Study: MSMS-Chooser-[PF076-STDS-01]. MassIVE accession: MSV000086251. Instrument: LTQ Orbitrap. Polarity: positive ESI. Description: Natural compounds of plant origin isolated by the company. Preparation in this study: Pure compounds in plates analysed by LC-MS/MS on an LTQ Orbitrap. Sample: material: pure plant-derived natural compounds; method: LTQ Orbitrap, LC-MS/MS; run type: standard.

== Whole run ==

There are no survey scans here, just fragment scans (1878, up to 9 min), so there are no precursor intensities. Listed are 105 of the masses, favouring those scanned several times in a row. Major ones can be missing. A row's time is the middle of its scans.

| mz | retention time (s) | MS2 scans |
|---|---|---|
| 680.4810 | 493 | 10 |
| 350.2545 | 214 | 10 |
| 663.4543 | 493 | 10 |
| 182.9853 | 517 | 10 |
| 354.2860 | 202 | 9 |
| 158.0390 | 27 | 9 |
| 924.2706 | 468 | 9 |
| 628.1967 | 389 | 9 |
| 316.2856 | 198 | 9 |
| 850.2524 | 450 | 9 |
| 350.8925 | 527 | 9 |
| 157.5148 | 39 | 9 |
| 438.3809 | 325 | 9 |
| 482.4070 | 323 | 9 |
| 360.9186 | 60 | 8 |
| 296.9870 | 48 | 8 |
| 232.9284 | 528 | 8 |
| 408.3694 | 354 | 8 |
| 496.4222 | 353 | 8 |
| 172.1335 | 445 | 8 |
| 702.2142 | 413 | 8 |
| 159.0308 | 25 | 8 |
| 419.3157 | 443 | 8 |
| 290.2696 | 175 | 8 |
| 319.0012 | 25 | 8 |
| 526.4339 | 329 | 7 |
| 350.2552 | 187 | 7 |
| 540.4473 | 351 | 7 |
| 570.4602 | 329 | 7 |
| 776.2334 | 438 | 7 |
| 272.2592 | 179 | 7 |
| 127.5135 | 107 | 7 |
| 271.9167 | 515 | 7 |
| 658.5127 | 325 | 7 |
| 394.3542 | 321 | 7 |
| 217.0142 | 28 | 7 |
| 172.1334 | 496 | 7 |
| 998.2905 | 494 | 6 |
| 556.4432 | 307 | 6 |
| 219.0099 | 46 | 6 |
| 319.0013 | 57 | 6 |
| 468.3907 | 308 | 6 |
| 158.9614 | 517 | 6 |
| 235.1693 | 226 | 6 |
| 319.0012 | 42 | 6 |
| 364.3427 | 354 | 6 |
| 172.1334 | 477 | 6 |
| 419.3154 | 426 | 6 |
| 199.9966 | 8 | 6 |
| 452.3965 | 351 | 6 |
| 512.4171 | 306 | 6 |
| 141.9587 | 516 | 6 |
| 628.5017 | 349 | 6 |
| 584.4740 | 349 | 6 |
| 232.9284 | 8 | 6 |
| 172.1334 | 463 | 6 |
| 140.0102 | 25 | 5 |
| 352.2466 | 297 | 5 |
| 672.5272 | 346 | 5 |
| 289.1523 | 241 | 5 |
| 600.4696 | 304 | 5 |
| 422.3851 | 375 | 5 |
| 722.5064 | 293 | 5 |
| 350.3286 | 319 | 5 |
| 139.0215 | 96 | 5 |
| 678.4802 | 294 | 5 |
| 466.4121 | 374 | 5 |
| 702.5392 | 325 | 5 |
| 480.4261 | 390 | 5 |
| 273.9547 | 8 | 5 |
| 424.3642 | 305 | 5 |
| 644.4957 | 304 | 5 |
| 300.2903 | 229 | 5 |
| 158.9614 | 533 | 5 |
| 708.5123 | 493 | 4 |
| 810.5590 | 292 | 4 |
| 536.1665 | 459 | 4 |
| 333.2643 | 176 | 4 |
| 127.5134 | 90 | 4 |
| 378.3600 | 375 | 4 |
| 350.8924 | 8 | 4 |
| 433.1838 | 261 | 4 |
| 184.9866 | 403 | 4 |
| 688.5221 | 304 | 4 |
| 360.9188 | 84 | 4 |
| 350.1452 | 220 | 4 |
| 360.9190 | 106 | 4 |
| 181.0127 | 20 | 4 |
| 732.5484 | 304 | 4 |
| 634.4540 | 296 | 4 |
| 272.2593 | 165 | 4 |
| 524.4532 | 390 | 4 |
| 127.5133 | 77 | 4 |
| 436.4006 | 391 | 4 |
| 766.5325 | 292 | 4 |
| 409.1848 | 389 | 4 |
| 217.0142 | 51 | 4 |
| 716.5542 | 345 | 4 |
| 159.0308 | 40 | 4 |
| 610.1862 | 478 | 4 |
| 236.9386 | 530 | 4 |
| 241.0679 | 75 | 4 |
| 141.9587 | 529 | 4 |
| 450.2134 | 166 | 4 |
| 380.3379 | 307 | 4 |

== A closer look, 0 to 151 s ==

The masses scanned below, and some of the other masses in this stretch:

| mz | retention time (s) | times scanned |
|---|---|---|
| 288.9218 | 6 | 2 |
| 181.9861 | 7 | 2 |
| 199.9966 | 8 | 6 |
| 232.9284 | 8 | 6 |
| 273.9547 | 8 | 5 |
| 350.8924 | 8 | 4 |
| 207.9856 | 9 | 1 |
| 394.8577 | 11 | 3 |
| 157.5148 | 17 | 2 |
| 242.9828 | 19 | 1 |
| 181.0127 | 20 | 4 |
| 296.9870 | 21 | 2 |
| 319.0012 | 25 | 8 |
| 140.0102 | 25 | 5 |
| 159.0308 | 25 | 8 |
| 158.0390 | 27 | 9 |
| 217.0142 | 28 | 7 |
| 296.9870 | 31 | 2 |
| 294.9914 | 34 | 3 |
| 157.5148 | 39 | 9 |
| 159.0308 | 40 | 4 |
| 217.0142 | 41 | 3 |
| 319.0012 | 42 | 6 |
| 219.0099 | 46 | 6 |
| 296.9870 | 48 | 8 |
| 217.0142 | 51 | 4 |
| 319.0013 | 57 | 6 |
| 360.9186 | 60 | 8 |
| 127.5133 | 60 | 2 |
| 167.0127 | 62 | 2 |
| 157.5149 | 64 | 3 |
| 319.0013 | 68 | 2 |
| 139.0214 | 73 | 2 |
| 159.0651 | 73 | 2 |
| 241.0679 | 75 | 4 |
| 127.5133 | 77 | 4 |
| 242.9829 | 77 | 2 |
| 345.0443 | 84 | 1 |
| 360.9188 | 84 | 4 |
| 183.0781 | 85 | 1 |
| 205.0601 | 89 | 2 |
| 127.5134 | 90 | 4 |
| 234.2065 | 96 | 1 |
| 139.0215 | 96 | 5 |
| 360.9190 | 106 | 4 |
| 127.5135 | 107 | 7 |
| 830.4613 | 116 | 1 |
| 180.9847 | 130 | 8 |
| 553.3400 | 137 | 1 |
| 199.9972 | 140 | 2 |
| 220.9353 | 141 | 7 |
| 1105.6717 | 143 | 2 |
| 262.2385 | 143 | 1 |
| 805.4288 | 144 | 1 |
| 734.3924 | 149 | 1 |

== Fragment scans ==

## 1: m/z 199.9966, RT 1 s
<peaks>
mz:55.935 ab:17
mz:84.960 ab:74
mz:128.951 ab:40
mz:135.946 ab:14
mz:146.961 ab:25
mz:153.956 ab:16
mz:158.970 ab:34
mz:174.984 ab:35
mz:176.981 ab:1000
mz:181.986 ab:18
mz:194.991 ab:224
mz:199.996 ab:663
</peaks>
Reads as inorganic or metal-containing ion. Estimated probability 0.80.

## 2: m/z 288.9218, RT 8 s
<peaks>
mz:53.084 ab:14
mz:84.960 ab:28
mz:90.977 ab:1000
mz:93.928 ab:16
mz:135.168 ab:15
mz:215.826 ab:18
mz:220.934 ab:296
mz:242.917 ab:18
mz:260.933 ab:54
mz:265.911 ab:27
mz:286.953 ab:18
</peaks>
Reads as inorganic or metal-containing ion. Estimated probability 0.80.

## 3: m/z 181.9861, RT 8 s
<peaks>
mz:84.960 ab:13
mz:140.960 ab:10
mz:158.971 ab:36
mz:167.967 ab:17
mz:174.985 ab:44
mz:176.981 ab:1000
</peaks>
Reads as inorganic or metal-containing ion. Estimated probability 0.80.

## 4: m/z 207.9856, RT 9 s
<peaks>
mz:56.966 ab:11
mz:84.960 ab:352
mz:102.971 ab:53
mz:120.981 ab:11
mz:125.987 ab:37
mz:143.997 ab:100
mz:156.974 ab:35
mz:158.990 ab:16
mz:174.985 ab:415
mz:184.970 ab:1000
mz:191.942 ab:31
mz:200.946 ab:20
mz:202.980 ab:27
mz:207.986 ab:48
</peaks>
Reads as inorganic or metal-containing ion. Estimated probability 0.80.

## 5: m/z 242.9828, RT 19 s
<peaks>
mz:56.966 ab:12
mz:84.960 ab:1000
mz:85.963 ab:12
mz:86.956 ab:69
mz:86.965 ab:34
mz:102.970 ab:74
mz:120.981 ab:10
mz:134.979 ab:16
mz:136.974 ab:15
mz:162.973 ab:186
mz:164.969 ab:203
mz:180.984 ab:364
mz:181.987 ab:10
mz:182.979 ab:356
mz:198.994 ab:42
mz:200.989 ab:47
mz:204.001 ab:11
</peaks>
Reads as inorganic or metal-containing ion. Estimated probability 0.80.

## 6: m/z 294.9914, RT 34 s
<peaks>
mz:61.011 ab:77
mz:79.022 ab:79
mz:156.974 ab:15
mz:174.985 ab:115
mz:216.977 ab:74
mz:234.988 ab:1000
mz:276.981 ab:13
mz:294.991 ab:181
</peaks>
Reads as inorganic or metal-containing ion. Estimated probability 0.80.

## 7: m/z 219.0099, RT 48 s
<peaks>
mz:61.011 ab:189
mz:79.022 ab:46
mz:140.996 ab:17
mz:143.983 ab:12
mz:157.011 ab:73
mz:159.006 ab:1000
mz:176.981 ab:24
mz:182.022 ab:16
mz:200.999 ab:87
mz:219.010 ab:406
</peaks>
Ranked ion formulas (unconfirmed): C6H8ClN4OS+ 0.20; C4H12O6PS+ 0.10.

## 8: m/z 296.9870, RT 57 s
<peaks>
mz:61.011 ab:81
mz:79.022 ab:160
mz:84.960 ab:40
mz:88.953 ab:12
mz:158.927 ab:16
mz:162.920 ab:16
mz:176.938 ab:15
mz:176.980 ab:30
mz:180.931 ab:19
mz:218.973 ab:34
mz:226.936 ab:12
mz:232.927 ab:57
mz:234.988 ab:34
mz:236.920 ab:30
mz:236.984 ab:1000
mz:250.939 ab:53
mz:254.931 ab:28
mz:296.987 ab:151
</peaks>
Reads as inorganic or metal-containing ion. Estimated probability 0.80.

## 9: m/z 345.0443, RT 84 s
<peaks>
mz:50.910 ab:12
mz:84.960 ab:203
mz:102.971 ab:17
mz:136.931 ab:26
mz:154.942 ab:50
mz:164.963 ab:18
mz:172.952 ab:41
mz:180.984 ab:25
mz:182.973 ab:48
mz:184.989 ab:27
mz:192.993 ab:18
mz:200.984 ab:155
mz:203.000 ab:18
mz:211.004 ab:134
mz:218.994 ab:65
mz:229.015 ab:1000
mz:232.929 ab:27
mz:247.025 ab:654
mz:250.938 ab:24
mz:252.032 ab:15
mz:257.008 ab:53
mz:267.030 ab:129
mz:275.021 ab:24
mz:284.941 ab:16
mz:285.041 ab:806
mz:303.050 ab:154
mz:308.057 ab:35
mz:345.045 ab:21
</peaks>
Ranked ion formulas (unconfirmed): C10H15N2NaO8P+ 0.32.

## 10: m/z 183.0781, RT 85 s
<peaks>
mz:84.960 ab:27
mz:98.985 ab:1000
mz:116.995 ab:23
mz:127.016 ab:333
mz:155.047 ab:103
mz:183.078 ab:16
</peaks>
Likely Triethyl phosphate, CCOP(=O)(OCC)OCC or a close isomer (C6H15O4P, [M+H]+). Estimated probability 0.76. Likely class: Organic phosphoric acids and derivatives.
Assigned peaks: 98.985 H4O4P+ (loss of C6H12); 127.016 C2H8O4P+ (loss of C4H8); 155.047 C4H12O4P+ (loss of C2H4); 183.078 C6H16O4P+ precursor
Structure candidates for C6H15O4P [M+H]+, most likely first: Triethyl phosphate, CCOP(=O)(OCC)OCC, p=49%; not listed, p=51%

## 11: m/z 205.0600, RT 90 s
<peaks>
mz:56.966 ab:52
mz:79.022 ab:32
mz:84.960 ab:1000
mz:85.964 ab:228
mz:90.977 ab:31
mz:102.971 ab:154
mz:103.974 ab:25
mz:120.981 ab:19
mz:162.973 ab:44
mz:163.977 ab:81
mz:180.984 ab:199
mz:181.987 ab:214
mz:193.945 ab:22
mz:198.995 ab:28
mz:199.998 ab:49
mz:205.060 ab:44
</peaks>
Comes out with scan 10, and together they fit one molecule, C6H15O4P, as [M+H]+ there and [M+Na]+ here. The ion is then C6H15NaO4P+.

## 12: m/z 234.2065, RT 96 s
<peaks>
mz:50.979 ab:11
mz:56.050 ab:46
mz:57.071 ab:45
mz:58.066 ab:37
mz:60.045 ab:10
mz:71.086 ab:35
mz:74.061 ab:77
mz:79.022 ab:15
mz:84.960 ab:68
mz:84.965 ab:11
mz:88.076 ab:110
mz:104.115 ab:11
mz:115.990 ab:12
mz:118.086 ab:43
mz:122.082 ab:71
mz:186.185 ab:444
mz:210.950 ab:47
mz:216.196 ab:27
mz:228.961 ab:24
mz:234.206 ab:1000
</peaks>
Tentatively N,N-bis(2-hydroxyethyl)octan-1-amine oxide, CCCCCCCC[N+]([O-])(CCO)CCO (C12H27NO3, [M+H]+). Estimated probability 0.52.
Assigned peaks: 56.050 C3H6N+; 57.071 C4H9+ (loss of C8H19NO3); 58.066 C3H8N+ (loss of C9H20O3); 71.086 C5H11+ (loss of C7H17NO3); 74.061 C3H8NO+ (loss of C9H20O2); 88.076 C4H10NO+ (loss of C8H18O2); 118.086 C5H12NO2+ (loss of C7H16O); 122.082 C4H12NO3+ (loss of C8H16); 186.185 C11H24NO+ (loss of CH4O2); 216.196 C12H26NO2+ (loss of H2O); 234.206 C12H28NO3+ precursor
Structure candidates for C12H27NO3 [M+H]+, most likely first: N,N-bis(2-hydroxyethyl)octan-1-amine oxide, CCCCCCCC[N+]([O-])(CCO)CCO, p=52%; CCCCC(CC)C[N+]([O-])(CCO)CCO (in silico), p=3%; not listed, p=45%

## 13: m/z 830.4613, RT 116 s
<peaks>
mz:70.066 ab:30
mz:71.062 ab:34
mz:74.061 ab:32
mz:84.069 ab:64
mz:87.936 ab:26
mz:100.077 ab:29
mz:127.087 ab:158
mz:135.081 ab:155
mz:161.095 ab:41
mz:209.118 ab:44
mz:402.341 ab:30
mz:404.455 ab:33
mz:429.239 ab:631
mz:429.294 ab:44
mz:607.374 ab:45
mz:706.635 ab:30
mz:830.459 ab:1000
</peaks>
By mass alone: 74.061 C3H8NO+, 71.062 C3H7N2+.

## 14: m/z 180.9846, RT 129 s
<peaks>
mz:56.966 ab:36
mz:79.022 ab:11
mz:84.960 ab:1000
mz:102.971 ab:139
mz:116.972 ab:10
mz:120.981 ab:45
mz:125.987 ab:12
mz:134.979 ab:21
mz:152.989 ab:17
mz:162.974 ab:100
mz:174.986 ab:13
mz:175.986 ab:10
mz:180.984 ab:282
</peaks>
Reads as inorganic or metal-containing ion. Estimated probability 0.80.

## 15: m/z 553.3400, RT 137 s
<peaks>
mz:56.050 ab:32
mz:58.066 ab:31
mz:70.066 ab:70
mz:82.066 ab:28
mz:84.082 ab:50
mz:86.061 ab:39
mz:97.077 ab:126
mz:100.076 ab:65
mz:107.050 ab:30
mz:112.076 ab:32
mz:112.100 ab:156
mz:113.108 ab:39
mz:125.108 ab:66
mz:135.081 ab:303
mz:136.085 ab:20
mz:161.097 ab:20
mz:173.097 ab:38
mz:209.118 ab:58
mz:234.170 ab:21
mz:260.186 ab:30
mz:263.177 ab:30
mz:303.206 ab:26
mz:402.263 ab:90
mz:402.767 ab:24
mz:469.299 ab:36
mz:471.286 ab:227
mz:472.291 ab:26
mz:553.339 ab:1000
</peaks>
By mass alone: 113.108 C6H13N2+, 97.077 C5H9N2+, 86.061 C4H8NO+, 84.082 C5H10N+, 82.066 C5H8N+, 70.066 C4H8N+, 58.066 C3H8N+, 56.050 C3H6N+. Often a marker: 84.082 (lysine or pipecolate immonium), 70.066 (proline immonium); isomers are possible.

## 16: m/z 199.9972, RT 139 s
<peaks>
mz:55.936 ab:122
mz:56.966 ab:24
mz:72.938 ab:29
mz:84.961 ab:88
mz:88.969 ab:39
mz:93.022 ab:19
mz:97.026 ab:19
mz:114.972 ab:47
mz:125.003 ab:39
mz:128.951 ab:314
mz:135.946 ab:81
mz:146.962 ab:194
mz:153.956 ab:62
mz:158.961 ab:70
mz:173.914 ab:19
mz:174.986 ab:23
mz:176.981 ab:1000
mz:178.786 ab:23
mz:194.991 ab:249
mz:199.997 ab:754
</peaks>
Reads as inorganic or metal-containing ion. Estimated probability 0.80.

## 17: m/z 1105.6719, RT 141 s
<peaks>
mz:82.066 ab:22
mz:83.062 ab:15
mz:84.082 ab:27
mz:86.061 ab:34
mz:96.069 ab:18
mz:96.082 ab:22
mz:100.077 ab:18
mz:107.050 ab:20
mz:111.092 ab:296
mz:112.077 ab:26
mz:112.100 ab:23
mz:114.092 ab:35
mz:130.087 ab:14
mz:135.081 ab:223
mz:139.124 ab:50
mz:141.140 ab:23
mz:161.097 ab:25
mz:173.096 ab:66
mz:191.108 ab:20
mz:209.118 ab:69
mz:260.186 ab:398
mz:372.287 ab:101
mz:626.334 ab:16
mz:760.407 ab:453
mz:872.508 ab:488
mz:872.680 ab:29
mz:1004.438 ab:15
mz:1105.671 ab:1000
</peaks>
By mass alone: 139.124 C8H15N2+, 111.092 C6H11N2+, 86.061 C4H8NO+, 84.082 C5H10N+.

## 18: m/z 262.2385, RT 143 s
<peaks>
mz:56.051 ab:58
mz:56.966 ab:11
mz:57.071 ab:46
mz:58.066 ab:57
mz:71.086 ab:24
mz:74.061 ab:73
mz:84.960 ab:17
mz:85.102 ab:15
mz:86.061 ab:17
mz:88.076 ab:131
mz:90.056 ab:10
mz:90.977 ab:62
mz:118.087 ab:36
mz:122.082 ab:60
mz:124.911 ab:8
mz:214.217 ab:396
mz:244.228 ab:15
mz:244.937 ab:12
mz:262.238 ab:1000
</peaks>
[M+H]+ of C14H31NO3; a weak lead is N,N-bis(2-hydroxyethyl)decan-1-amine oxide, CCCCCCCCCC[N+]([O-])(CCO)CCO or something close to it. Estimated probability 0.63.
Assigned peaks: 56.051 C3H6N+; 57.071 C4H9+; 58.066 C3H8N+; 71.086 C5H11+ (loss of C9H21NO3); 74.061 C3H8NO+ (loss of C11H24O2); 86.061 C4H8NO+; 88.076 C4H10NO+ (loss of C10H22O2); 118.087 C5H12NO2+ (loss of C9H20O); 122.082 C4H12NO3+ (loss of C10H20); 214.217 C13H28NO+ (loss of CH4O2); 262.238 C14H32NO3+ precursor

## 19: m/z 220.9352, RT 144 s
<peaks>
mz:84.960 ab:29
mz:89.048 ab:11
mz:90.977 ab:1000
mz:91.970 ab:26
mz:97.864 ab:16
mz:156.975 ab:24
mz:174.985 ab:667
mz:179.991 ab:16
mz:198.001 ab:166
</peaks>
Reads as inorganic or metal-containing ion. Estimated probability 0.80.

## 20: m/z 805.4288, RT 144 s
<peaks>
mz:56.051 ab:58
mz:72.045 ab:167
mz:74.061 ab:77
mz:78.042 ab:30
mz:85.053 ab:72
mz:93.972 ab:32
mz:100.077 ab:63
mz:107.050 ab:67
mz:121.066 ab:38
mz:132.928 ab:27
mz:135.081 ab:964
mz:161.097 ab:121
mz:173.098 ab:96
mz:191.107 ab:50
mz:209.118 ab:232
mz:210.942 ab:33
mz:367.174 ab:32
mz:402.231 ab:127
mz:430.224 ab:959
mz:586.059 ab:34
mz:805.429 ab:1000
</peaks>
Ion formula probably C46H57N6O7+. Estimated probability 0.59.
Assigned peaks: 56.051 C3H6N+; 72.045 C3H6NO+; 74.061 C3H8NO+; 100.077 C5H10NO+; 107.050 C7H7O+; 135.081 C9H11O+; 161.097 C11H13O+; 173.098 C12H13O+; 191.107 C12H15O2+; 209.118 C12H17O3+; 805.429 C46H57N6O7+ precursor
Structure candidates for C46H53N5O7 [M+NH4]+, most likely first: CN(CCNCC(O)c1ccc(O)c2[nH]c(=O)ccc12)C(=O)CCOCCc1ccc(CN2CC3CC(OC(=O)Nc4ccccc4-c4ccccc4)CC3C2)cc1, p=16%; CN(CCNCC(O)c1ccc(O)c2[nH]c(=O)ccc12)C(=O)CCOCCc1cccc(CN2CC3CC(OC(=O)Nc4ccccc4-c4ccccc4)CC3C2)c1, p=6%; not listed, p=78%

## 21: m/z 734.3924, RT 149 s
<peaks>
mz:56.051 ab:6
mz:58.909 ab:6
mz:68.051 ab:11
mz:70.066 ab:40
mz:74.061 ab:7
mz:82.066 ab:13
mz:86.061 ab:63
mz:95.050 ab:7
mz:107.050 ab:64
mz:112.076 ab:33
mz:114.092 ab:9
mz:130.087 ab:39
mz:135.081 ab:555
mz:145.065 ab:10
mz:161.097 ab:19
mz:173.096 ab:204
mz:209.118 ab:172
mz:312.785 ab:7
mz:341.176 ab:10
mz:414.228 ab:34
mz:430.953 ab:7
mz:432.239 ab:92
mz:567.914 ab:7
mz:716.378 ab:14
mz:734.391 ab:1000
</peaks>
Ranked ion formulas (unconfirmed): C42H56NO10+ 0.41; C35H60NO15+ 0.36. By mass alone: 86.061 C4H8NO+, 70.066 C4H8N+.

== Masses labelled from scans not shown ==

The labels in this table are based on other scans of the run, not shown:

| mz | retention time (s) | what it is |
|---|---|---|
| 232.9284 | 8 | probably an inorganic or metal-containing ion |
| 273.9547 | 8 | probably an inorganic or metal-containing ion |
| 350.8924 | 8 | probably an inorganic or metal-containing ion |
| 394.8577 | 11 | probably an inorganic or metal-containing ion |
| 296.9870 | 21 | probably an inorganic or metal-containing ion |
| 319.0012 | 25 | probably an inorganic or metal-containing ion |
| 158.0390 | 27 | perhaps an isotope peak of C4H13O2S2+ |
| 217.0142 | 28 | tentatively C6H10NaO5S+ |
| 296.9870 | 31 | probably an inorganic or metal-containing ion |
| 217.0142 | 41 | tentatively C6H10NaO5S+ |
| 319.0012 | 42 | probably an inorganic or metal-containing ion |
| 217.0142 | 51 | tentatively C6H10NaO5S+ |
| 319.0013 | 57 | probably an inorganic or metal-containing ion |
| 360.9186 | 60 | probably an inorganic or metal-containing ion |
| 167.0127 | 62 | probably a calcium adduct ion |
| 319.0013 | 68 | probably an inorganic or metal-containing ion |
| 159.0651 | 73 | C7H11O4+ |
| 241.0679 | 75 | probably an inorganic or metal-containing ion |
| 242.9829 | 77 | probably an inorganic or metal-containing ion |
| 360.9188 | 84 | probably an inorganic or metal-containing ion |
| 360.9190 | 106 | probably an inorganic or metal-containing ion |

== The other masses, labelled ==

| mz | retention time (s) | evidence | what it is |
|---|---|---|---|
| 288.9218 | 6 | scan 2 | probably an inorganic or metal-containing ion |
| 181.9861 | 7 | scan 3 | probably an inorganic or metal-containing ion |
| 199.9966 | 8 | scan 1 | probably an inorganic or metal-containing ion |
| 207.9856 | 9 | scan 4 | probably an inorganic or metal-containing ion |
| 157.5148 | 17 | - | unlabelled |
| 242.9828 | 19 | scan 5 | probably an inorganic or metal-containing ion |
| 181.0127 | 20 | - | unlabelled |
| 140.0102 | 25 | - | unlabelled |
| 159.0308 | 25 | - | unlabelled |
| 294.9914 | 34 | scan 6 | probably an inorganic or metal-containing ion |
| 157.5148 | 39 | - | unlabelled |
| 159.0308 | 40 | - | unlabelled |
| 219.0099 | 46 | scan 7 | unlabelled |
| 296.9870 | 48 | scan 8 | probably an inorganic or metal-containing ion |
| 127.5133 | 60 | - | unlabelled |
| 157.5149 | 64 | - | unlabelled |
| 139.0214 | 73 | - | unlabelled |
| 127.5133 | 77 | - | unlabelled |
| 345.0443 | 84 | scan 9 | unlabelled |
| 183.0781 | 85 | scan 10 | likely Triethyl phosphate or an isomer, C6H15O4P [M+H]+, usually a lab contaminant |
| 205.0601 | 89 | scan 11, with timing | probably [M+Na]+ of the molecule that gives 183.0781 (likely Triethyl phosphate or an isomer), usually a lab contaminant |
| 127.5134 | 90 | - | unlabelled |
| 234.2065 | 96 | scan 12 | tentatively N,N-bis(2-hydroxyethyl)octan-1-amine oxide, C12H27NO3 [M+H]+, usually a lab contaminant |
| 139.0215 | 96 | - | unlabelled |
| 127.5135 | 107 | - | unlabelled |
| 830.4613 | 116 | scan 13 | unlabelled |
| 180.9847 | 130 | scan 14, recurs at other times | probably an inorganic or metal-containing ion (perhaps background, or a peak's tail) |
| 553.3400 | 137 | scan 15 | unlabelled |
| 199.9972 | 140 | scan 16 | probably an inorganic or metal-containing ion |
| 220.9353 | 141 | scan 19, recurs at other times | probably an inorganic or metal-containing ion (perhaps background, or a peak's tail) |
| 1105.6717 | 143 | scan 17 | unlabelled |
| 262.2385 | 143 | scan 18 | tentatively N,N-bis(2-hydroxyethyl)decan-1-amine oxide or an isomer, C14H31NO3 [M+H]+, usually a lab contaminant |
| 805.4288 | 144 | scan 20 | tentatively C46H57N6O7+ |
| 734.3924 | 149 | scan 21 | unlabelled |

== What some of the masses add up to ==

- At 85 s, 2 masses probably come from one molecule, likely Triethyl phosphate or an isomer (C6H15O4P), usually a lab contaminant: 183.0781 [M+H]+ and 205.0601 [M+Na]+.